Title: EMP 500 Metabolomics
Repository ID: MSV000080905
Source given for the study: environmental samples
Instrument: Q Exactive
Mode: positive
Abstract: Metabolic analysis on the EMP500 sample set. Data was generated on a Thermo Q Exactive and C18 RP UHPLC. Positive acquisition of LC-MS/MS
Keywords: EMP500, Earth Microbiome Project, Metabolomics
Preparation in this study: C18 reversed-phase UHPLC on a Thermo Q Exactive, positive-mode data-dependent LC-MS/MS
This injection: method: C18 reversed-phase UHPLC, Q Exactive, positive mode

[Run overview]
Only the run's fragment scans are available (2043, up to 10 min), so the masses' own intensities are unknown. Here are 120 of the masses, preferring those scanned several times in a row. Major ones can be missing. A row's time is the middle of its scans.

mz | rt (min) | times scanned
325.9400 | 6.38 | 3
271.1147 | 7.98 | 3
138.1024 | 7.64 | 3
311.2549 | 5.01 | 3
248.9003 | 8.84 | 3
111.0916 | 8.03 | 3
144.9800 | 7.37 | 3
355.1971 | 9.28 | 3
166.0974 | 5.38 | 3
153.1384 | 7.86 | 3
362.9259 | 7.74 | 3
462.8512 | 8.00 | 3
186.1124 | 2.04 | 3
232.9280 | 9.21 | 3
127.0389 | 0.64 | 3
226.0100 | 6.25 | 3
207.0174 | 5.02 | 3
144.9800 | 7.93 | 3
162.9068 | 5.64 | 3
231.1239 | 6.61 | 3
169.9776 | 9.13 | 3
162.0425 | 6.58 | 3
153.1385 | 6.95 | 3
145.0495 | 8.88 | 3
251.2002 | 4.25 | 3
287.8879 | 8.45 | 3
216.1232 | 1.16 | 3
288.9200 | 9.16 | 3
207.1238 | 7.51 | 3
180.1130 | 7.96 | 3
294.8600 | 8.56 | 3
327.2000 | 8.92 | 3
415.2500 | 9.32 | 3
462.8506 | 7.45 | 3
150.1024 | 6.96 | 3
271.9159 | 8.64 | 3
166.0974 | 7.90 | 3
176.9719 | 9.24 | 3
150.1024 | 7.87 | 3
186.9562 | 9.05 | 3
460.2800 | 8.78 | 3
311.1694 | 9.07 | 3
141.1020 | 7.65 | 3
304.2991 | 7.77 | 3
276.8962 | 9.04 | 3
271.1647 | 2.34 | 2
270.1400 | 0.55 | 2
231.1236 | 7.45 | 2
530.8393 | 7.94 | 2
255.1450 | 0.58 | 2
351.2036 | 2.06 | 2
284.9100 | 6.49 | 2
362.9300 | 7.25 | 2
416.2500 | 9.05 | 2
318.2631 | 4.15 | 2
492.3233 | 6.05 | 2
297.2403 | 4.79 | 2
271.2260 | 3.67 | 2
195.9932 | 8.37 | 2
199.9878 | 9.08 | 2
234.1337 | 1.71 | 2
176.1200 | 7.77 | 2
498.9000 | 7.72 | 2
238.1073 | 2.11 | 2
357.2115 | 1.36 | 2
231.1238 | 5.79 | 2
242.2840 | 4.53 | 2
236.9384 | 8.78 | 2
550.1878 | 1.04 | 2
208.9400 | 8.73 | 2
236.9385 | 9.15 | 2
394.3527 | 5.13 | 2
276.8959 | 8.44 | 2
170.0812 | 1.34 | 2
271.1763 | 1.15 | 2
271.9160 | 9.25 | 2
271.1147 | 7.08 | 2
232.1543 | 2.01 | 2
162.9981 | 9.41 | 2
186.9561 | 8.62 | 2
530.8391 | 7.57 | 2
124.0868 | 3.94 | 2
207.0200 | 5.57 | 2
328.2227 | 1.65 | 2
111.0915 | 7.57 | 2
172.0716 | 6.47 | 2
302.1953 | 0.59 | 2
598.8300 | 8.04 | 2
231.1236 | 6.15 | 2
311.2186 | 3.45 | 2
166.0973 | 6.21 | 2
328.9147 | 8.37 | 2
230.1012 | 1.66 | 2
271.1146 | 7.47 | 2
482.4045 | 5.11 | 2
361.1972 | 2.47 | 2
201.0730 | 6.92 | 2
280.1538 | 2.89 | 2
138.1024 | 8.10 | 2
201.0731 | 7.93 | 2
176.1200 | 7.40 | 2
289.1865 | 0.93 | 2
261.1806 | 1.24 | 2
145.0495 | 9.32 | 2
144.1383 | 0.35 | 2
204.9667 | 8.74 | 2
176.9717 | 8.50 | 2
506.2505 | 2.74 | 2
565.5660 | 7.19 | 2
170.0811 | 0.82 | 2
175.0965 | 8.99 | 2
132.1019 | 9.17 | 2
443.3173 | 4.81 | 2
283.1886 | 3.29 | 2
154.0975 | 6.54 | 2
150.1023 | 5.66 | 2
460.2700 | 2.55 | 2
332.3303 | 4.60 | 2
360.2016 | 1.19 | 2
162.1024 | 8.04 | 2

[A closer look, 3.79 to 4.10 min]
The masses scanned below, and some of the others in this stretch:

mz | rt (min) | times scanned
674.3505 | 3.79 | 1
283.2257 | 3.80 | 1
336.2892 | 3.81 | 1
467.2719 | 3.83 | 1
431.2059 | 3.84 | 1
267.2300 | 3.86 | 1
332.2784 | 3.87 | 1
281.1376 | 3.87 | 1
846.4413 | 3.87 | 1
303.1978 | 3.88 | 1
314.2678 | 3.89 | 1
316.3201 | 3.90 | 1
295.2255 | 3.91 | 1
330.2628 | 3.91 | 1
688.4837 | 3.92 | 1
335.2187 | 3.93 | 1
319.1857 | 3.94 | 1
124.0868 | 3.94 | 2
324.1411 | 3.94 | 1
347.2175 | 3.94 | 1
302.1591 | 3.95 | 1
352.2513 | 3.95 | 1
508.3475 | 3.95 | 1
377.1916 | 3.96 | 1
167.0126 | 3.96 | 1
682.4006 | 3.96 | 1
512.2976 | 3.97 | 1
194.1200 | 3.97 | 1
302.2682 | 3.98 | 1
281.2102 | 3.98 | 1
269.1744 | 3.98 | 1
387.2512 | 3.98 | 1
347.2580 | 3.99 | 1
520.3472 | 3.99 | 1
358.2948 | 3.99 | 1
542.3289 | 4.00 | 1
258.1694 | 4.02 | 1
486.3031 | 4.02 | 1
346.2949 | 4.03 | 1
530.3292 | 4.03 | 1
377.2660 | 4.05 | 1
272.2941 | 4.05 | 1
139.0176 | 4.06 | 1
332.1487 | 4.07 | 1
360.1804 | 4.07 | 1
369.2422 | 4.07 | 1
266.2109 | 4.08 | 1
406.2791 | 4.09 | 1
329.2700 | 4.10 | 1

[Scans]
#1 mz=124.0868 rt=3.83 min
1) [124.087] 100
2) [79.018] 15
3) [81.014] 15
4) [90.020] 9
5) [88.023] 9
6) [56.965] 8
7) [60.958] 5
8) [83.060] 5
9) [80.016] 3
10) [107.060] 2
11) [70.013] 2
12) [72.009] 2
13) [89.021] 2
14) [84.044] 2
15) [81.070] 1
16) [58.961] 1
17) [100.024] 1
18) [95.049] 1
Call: Tentative composition C6H10N3+.

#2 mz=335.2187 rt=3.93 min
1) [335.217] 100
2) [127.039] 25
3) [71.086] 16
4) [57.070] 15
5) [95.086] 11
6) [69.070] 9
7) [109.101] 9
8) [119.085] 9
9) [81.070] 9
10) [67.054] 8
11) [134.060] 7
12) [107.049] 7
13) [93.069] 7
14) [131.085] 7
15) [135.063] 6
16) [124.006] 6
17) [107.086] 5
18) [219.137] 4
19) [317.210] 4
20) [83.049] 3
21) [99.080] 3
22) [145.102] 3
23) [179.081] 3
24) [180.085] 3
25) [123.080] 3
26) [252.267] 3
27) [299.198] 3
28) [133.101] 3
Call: Formula candidates: C18H32NaO4+ 0.11. Neutral losses: 2 H2O to 299.198. By mass alone: 133.101 C10H13+, 131.085 C10H11+, 119.085 C9H11+, 109.101 C8H13+, 107.086 C8H11+, 95.086 C7H11+, 93.069 C7H9+, 81.070 C6H9+, 71.086 C5H11+, 69.070 C5H9+, 67.054 C5H7+, 57.070 C4H9+.

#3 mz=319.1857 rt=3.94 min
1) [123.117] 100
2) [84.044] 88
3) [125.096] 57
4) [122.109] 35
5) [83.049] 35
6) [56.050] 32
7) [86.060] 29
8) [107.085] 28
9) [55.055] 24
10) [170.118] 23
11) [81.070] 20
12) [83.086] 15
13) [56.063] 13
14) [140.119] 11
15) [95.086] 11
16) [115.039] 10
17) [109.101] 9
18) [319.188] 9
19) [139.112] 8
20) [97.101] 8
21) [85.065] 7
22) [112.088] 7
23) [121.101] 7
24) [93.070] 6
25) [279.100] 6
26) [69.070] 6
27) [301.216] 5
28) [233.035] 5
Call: C14H27N2O6+; most likely C14H23NO6 as [M+NH4]+. No structure assigned. Another ion of the same compound would help confirm this.
Annotated peaks:
55.055: C4H7+
56.050: C3H6N+
69.070: C5H9+
81.070: C6H9+
83.049: C5H7O+
83.086: C6H11+
84.044: C4H6NO+
85.065: C5H9O+
86.060: C4H8NO+
93.070: C7H9+
95.086: C7H11+
97.101: C7H13+
107.085: C8H11+
109.101: C8H13+
115.039: C5H7O3+
121.101: C9H13+ (C5H14N2O6 lost)
123.117: C9H15+ (C5H12N2O6 lost)
125.096: C8H13O+ (C6H14N2O5 lost)
139.112: C9H15O+ (C5H12N2O5 lost)
170.118: C9H16NO2+ (C5H11NO4 lost)
319.188: C14H27N2O6+ precursor

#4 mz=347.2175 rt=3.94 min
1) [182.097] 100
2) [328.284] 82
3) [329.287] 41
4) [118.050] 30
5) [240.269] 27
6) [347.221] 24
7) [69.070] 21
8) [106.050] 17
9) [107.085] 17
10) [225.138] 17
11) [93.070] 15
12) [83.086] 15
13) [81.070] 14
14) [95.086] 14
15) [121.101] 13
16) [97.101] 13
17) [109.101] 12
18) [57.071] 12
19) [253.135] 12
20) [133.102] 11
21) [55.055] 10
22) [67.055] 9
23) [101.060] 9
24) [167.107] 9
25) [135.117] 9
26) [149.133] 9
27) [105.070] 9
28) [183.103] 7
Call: Tentative composition C19H32NaO4+. This scan alone may not settle the call. Some main peaks are unassigned, so the spectrum may be mixed.

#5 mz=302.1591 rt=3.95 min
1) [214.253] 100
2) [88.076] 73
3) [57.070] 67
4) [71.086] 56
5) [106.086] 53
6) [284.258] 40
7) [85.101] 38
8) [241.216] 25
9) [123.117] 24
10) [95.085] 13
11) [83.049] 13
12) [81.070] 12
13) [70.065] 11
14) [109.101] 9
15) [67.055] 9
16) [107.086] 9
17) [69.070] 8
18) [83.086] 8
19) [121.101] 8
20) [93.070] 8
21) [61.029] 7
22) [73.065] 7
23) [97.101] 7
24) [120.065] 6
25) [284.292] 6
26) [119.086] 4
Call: Tentative composition C14H24NO6+. This scan alone may not settle the call.
Annotated peaks:
57.070: C4H9+
61.029: C2H5O2+
67.055: C5H7+
69.070: C5H9+
71.086: C5H11+
73.065: C4H9O+
81.070: C6H9+
83.049: C5H7O+
83.086: C6H11+
85.101: C6H13+
93.070: C7H9+
95.085: C7H11+
97.101: C7H13+
107.086: C8H11+ (C6H13NO6 lost)
109.101: C8H13+ (C6H11NO6 lost)
119.086: C9H11+ (C5H13NO6 lost)
121.101: C9H13+ (C5H11NO6 lost)
123.117: C9H15+ (C5H9NO6 lost)

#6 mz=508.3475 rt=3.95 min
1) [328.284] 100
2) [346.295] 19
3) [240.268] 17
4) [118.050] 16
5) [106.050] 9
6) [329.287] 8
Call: Tentatively the lipid HexCer 19:0;O3 (C25H49NO9, [M+H]+).
Annotated peaks:
106.050: C3H8NO3+
118.050: C4H8NO3+
240.268: C16H34N+
328.284: C19H38NO3+ (C6H12O6 lost)
346.295: C19H40NO4+ (C6H10O5 lost)

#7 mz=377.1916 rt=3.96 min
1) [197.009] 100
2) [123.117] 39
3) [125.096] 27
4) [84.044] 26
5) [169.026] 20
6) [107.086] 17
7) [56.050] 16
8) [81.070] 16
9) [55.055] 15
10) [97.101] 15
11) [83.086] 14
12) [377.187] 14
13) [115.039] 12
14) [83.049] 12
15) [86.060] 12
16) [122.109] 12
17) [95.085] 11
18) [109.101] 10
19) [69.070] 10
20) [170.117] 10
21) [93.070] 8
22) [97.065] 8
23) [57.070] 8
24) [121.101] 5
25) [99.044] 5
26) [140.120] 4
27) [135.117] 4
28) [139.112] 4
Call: Tentative composition C19H30NaO6+. This scan alone may not settle the call.
Annotated peaks:
55.055: C4H7+
57.070: C4H9+
69.070: C5H9+
81.070: C6H9+
83.049: C5H7O+
83.086: C6H11+
93.070: C7H9+
95.085: C7H11+
97.065: C6H9O+
97.101: C7H13+
99.044: C5H7O2+
107.086: C8H11+
109.101: C8H13+
115.039: C5H7O3+
121.101: C9H13+
123.117: C9H15+
125.096: C8H13O+
135.117: C10H15+
139.112: C9H15O+

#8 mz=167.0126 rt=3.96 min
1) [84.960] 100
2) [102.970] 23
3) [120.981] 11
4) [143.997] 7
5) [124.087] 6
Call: Probably not a sample metabolite as such: calcium adduct ion, CaC5H7N2O2+.

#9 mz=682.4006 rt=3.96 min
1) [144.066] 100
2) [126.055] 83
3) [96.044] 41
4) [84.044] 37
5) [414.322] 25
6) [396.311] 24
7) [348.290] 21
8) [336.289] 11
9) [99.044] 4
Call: Tentative composition C32H60NO14+.
Annotated peaks:
84.044: C4H6NO+
96.044: C5H6NO+
99.044: C5H7O2+
126.055: C6H8NO2+
144.066: C6H10NO3+
336.289: C21H38NO2+
348.290: C22H38NO2+
396.311: C23H42NO4+
414.322: C23H44NO5+

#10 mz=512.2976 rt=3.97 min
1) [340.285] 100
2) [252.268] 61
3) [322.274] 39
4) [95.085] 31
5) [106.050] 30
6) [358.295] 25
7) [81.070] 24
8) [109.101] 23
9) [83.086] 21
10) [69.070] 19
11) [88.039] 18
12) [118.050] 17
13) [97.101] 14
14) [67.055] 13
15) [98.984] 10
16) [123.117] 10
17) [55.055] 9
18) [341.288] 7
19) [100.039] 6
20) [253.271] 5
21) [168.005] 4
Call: C23H47NO9P+; most likely C23H46NO9P as [M+H]+. No structure assigned. Class: Glycerophospholipids.
Annotated peaks:
55.055: C4H7+
67.055: C5H7+
69.070: C5H9+
81.070: C6H9+
83.086: C6H11+
88.039: C3H6NO2+
95.085: C7H11+
97.101: C7H13+
98.984: H4O4P+
100.039: C4H6NO2+
106.050: C3H8NO3+
109.101: C8H13+
118.050: C4H8NO3+
123.117: C9H15+
168.005: C3H7NO5P+
252.268: C17H34N+
322.274: C20H36NO2+
340.285: C20H38NO3+ (C3H9O6P lost)
358.295: C20H40NO4+ (C3H7O5P lost)

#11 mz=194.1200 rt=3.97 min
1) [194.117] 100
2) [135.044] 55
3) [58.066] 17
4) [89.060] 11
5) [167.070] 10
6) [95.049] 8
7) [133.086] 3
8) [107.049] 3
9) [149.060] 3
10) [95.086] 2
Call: C11H16NO2+; most likely C11H15NO2 as [M+H]+. No structure assigned.
Annotated peaks:
58.066: C3H8N+ (C8H8O2 lost)
95.049: C6H7O+ (C5H9NO lost)
95.086: C7H11+ (C4H5NO2 lost)
107.049: C7H7O+ (C4H9NO lost)
135.044: C8H7O2+ (C3H9N lost)
149.060: C9H9O2+ (C2H7N lost)
194.117: C11H16NO2+ precursor
Possible structures for C11H15NO2 [M+H]+ (probability):
Butyl 4-aminobenzoate, CCCCOC(=O)c1ccc(N)cc1: 20%
pentyl pyridine-4-carboxylate, CCCCCOC(=O)c1ccncc1: 4%
other: 76%

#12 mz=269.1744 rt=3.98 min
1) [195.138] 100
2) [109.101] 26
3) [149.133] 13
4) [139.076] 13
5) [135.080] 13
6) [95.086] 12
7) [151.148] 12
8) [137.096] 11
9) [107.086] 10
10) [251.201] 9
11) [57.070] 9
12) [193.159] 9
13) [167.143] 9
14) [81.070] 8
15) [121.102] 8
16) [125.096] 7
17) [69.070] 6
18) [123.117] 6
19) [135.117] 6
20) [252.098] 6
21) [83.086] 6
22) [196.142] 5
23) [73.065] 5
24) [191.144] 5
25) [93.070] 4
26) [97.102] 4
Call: C15H25O4+; most likely C15H24O4 as [M+H]+. No structure assigned.
Annotated peaks:
57.070: C4H9+
69.070: C5H9+
73.065: C4H9O+ (C11H16O3 lost)
81.070: C6H9+ (C9H16O4 lost)
83.086: C6H11+ (C9H14O4 lost)
93.070: C7H9+ (C8H16O4 lost)
95.086: C7H11+ (C8H14O4 lost)
97.102: C7H13+ (C8H12O4 lost)
107.086: C8H11+ (C7H14O4 lost)
109.101: C8H13+ (C7H12O4 lost)
121.102: C9H13+ (C6H12O4 lost)
123.117: C9H15+ (C6H10O4 lost)
125.096: C8H13O+ (C7H12O3 lost)
135.080: C9H11O+ (C6H14O3 lost)
135.117: C10H15+ (C5H10O4 lost)
137.096: C9H13O+ (C6H12O3 lost)
139.076: C8H11O2+ (C7H14O2 lost)
149.133: C11H17+ (C4H8O4 lost)
151.148: C11H19+ (C4H6O4 lost)
167.143: C11H19O+ (C4H6O3 lost)
191.144: C13H19O+ (C2H6O3 lost)
193.159: C13H21O+ (C2H4O3 lost)
195.138: C12H19O2+ (C3H6O2 lost)

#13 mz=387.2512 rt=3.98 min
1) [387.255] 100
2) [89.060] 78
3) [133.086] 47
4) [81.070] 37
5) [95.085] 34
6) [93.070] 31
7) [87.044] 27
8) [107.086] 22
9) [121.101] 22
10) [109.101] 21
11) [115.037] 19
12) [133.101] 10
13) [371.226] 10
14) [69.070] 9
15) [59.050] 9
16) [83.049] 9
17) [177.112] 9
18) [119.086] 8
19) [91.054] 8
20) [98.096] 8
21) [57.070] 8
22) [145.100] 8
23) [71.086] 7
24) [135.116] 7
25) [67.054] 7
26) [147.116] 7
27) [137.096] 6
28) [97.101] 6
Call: By mass alone: 147.116 C11H15+, 137.096 C9H13O+, 135.116 C10H15+, 133.101 C10H13+, 133.086 C6H13O3+, 121.101 C9H13+, 119.086 C9H11+, 109.101 C8H13+, 107.086 C8H11+, 98.096 C6H12N+, 97.101 C7H13+, 95.085 C7H11+, 93.070 C7H9+, 91.054 C7H7+, 89.060 C4H9O2+, 87.044 C4H7O2+, 83.049 C5H7O+, 81.070 C6H9+, 71.086 C5H11+, 69.070 C5H9+, 67.054 C5H7+, 59.050 C3H7O+, 57.070 C4H9+. Commonly read as 133.086 (polyethylene glycol unit), 89.060 (polyethylene glycol unit), though other structures fit.

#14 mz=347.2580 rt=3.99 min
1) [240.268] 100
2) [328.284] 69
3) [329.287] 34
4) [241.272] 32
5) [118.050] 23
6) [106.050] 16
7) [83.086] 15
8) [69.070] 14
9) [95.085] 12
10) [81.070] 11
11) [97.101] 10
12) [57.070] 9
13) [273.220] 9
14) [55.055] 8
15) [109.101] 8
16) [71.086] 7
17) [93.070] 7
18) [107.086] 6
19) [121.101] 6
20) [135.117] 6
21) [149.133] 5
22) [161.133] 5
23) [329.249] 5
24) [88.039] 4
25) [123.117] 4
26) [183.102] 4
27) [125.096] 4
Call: Tentative composition C22H35O3+. Some main peaks are unassigned, so the spectrum may be mixed.

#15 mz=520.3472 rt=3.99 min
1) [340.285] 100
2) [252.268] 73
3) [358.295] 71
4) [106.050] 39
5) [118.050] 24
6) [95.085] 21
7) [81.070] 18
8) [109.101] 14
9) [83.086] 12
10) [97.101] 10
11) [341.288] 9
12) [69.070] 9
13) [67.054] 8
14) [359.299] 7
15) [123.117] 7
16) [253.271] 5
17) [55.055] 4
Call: Tentative composition C26H50NO9+.
Annotated peaks:
55.055: C4H7+
67.054: C5H7+
69.070: C5H9+
81.070: C6H9+
83.086: C6H11+
95.085: C7H11+
97.101: C7H13+
106.050: C3H8NO3+
109.101: C8H13+
118.050: C4H8NO3+
123.117: C9H15+
252.268: C17H34N+
340.285: C20H38NO3+ (C6H12O6 lost)
358.295: C20H40NO4+ (C6H10O5 lost)

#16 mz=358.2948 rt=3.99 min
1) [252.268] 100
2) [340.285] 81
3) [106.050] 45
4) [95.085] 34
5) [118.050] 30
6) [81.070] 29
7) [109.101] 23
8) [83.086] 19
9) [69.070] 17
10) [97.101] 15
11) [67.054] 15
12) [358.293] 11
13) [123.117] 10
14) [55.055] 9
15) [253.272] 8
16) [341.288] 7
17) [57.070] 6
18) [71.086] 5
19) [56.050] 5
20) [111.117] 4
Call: Ion formula C20H40NO4+; adduct and structure open.
Annotated peaks:
55.055: C4H7+
56.050: C3H6N+
57.070: C4H9+
67.054: C5H7+
69.070: C5H9+
71.086: C5H11+
81.070: C6H9+
83.086: C6H11+
95.085: C7H11+
97.101: C7H13+
106.050: C3H8NO3+
109.101: C8H13+
111.117: C8H15+
118.050: C4H8NO3+
123.117: C9H15+
252.268: C17H34N+ (C3H6O4 lost)
340.285: C20H38NO3+ (H2O lost)
358.293: C20H40NO4+ precursor

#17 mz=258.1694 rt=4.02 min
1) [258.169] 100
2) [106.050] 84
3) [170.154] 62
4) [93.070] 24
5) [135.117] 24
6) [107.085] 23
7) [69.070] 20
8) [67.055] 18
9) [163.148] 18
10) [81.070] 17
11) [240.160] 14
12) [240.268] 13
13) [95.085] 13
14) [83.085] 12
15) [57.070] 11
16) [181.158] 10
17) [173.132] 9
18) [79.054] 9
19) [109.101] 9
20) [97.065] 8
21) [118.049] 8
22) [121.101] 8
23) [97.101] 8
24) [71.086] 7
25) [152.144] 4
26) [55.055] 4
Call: Ion formula C13H24NO4+; adduct and structure open.
Annotated peaks:
55.055: C4H7+
57.070: C4H9+
67.055: C5H7+ (C8H17NO4 lost)
69.070: C5H9+ (C8H15NO4 lost)
71.086: C5H11+ (C8H13NO4 lost)
79.054: C6H7+ (C7H17NO4 lost)
81.070: C6H9+ (C7H15NO4 lost)
83.085: C6H11+ (C7H13NO4 lost)
93.070: C7H9+ (C6H15NO4 lost)
95.085: C7H11+ (C6H13NO4 lost)
97.065: C6H9O+ (C7H15NO3 lost)
97.101: C7H13+ (C6H11NO4 lost)
106.050: C3H8NO3+ (C10H16O lost)
107.085: C8H11+ (C5H13NO4 lost)
109.101: C8H13+ (C5H11NO4 lost)
118.049: C4H8NO3+ (C9H16O lost)
121.101: C9H13+ (C4H11NO4 lost)
135.117: C10H15+ (C3H9NO4 lost)
152.144: C10H18N+ (C3H6O4 lost)
163.148: C12H19+ (CH5NO4 lost)
170.154: C10H20NO+ (C3H4O3 lost)
181.158: C12H21O+ (CH3NO3 lost)
240.160: C13H22NO3+ (H2O lost)
258.169: C13H24NO4+ precursor

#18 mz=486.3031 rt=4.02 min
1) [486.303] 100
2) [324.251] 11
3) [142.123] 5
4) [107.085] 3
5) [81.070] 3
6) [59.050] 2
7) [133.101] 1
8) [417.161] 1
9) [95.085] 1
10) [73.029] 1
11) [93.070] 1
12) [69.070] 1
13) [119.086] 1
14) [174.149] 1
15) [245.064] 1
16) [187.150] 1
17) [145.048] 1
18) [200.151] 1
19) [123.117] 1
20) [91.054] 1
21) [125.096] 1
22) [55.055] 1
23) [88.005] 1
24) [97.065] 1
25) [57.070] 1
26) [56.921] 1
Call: Tentative composition C23H45NNaO8+. This scan alone may not settle the call.
Annotated peaks:
55.055: C4H7+
57.070: C4H9+
59.050: C3H7O+
69.070: C5H9+
73.029: C3H5O2+
81.070: C6H9+
91.054: C7H7+
93.070: C7H9+
95.085: C7H11+
97.065: C6H9O+
107.085: C8H11+
119.086: C9H11+
123.117: C9H15+
125.096: C8H13O+
133.101: C10H13+
142.123: C8H16NO+
174.149: C9H20NO2+
245.064: C8H14NaO7+
324.251: C17H35NNaO3+ (C6H10O5 lost)
486.303: C23H45NNaO8+ precursor

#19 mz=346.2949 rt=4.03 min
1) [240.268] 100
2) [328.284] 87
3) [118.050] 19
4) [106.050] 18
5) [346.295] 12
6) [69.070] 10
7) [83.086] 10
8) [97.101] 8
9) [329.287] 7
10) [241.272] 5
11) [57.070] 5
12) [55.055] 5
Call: C19H40NO4+; most likely C19H39NO4 as [M+H]+. No structure assigned.
Annotated peaks:
55.055: C4H7+
57.070: C4H9+
69.070: C5H9+
83.086: C6H11+
97.101: C7H13+
106.050: C3H8NO3+
118.050: C4H8NO3+
240.268: C16H34N+ (C3H6O4 lost)
328.284: C19H38NO3+ (H2O lost)
346.295: C19H40NO4+ precursor

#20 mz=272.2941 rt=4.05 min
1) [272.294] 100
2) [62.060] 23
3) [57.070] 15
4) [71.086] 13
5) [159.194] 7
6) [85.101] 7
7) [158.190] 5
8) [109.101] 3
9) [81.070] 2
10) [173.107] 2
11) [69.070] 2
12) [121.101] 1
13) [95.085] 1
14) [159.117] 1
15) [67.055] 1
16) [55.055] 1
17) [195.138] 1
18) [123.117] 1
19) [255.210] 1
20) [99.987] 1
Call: C17H38NO+; most likely C17H37NO as [M+H]+. No structure assigned.
Annotated peaks:
55.055: C4H7+
57.070: C4H9+
62.060: C2H8NO+
67.055: C5H7+
69.070: C5H9+
71.086: C5H11+
81.070: C6H9+
85.101: C6H13+ (C11H25NO lost)
95.085: C7H11+
109.101: C8H13+
123.117: C9H15+
158.190: C10H24N+ (C7H14O lost)
272.294: C17H38NO+ precursor

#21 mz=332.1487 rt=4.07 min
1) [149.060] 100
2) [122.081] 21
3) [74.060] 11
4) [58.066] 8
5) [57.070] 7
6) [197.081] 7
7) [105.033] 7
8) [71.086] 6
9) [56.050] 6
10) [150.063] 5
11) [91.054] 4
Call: Ion formula C18H22NO5+; adduct and structure open.
Annotated peaks:
57.070: C4H9+
71.086: C5H11+
91.054: C7H7+
105.033: C7H5O+
149.060: C9H9O2+ (C9H13NO3 lost)
197.081: C10H13O4+ (C8H9NO lost)

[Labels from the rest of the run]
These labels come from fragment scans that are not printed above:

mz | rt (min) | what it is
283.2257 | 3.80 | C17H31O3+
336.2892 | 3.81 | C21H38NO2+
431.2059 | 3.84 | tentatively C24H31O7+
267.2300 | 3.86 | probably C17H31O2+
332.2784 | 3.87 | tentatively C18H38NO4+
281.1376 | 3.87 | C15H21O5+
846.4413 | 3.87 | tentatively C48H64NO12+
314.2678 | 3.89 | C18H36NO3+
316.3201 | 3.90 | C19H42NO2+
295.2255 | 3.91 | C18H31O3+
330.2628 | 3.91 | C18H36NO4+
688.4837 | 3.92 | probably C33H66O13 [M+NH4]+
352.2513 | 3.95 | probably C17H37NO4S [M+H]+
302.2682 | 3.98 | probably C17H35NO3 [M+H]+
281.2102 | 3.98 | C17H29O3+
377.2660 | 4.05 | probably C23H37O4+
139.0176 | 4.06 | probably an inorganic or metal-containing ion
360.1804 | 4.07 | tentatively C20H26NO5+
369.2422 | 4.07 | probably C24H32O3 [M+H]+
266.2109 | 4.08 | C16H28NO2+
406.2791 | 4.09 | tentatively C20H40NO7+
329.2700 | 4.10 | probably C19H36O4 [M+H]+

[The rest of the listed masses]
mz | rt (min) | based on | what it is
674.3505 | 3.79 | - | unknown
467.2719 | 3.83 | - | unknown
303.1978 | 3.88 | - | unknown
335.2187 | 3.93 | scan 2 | unknown
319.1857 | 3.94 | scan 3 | probably C14H23NO6 [M+NH4]+
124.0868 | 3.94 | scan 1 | tentatively C6H10N3+
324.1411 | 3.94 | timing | probably [M+Na]+ of the molecule that gives 319.1857 (C14H23NO6)
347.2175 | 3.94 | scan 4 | tentatively C19H32NaO4+ (the spectrum may be mixed)
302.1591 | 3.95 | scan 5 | tentatively C14H24NO6+
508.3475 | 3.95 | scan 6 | tentatively HexCer 19:0;O3, C25H49NO9 [M+H]+
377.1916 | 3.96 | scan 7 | tentatively C19H30NaO6+
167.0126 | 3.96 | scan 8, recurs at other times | probably a calcium adduct ion (perhaps background, or a peak's tail)
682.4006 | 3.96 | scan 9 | tentatively C32H60NO14+
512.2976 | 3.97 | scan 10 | probably C23H46NO9P [M+H]+
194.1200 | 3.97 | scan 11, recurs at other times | probably C11H15NO2 [M+H]+ (perhaps background, or a peak's tail)
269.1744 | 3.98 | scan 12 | probably C15H24O4 [M+H]+
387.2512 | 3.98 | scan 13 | unknown
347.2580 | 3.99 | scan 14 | tentatively C22H35O3+ (the spectrum may be mixed)
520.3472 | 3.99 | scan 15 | tentatively C26H50NO9+
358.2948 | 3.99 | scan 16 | C20H40NO4+
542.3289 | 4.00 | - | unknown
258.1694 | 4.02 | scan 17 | C13H24NO4+
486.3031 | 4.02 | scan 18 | tentatively C23H45NNaO8+
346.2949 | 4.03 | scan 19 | probably C19H39NO4 [M+H]+
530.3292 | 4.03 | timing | probably [M+Na]+ of the molecule that gives 508.3475 (tentatively HexCer 19:0;O3)
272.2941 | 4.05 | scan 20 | probably C17H37NO [M+H]+
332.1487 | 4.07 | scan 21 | C18H22NO5+

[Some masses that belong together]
- At 3.94 min, 2 masses probably come from one molecule, C14H23NO6: 319.1857 [M+NH4]+ and 324.1411 [M+Na]+.
- At 3.95 min, 2 masses probably come from one molecule, tentatively HexCer 19:0;O3 (C25H49NO9): 508.3475 [M+H]+ and 530.3292 [M+Na]+.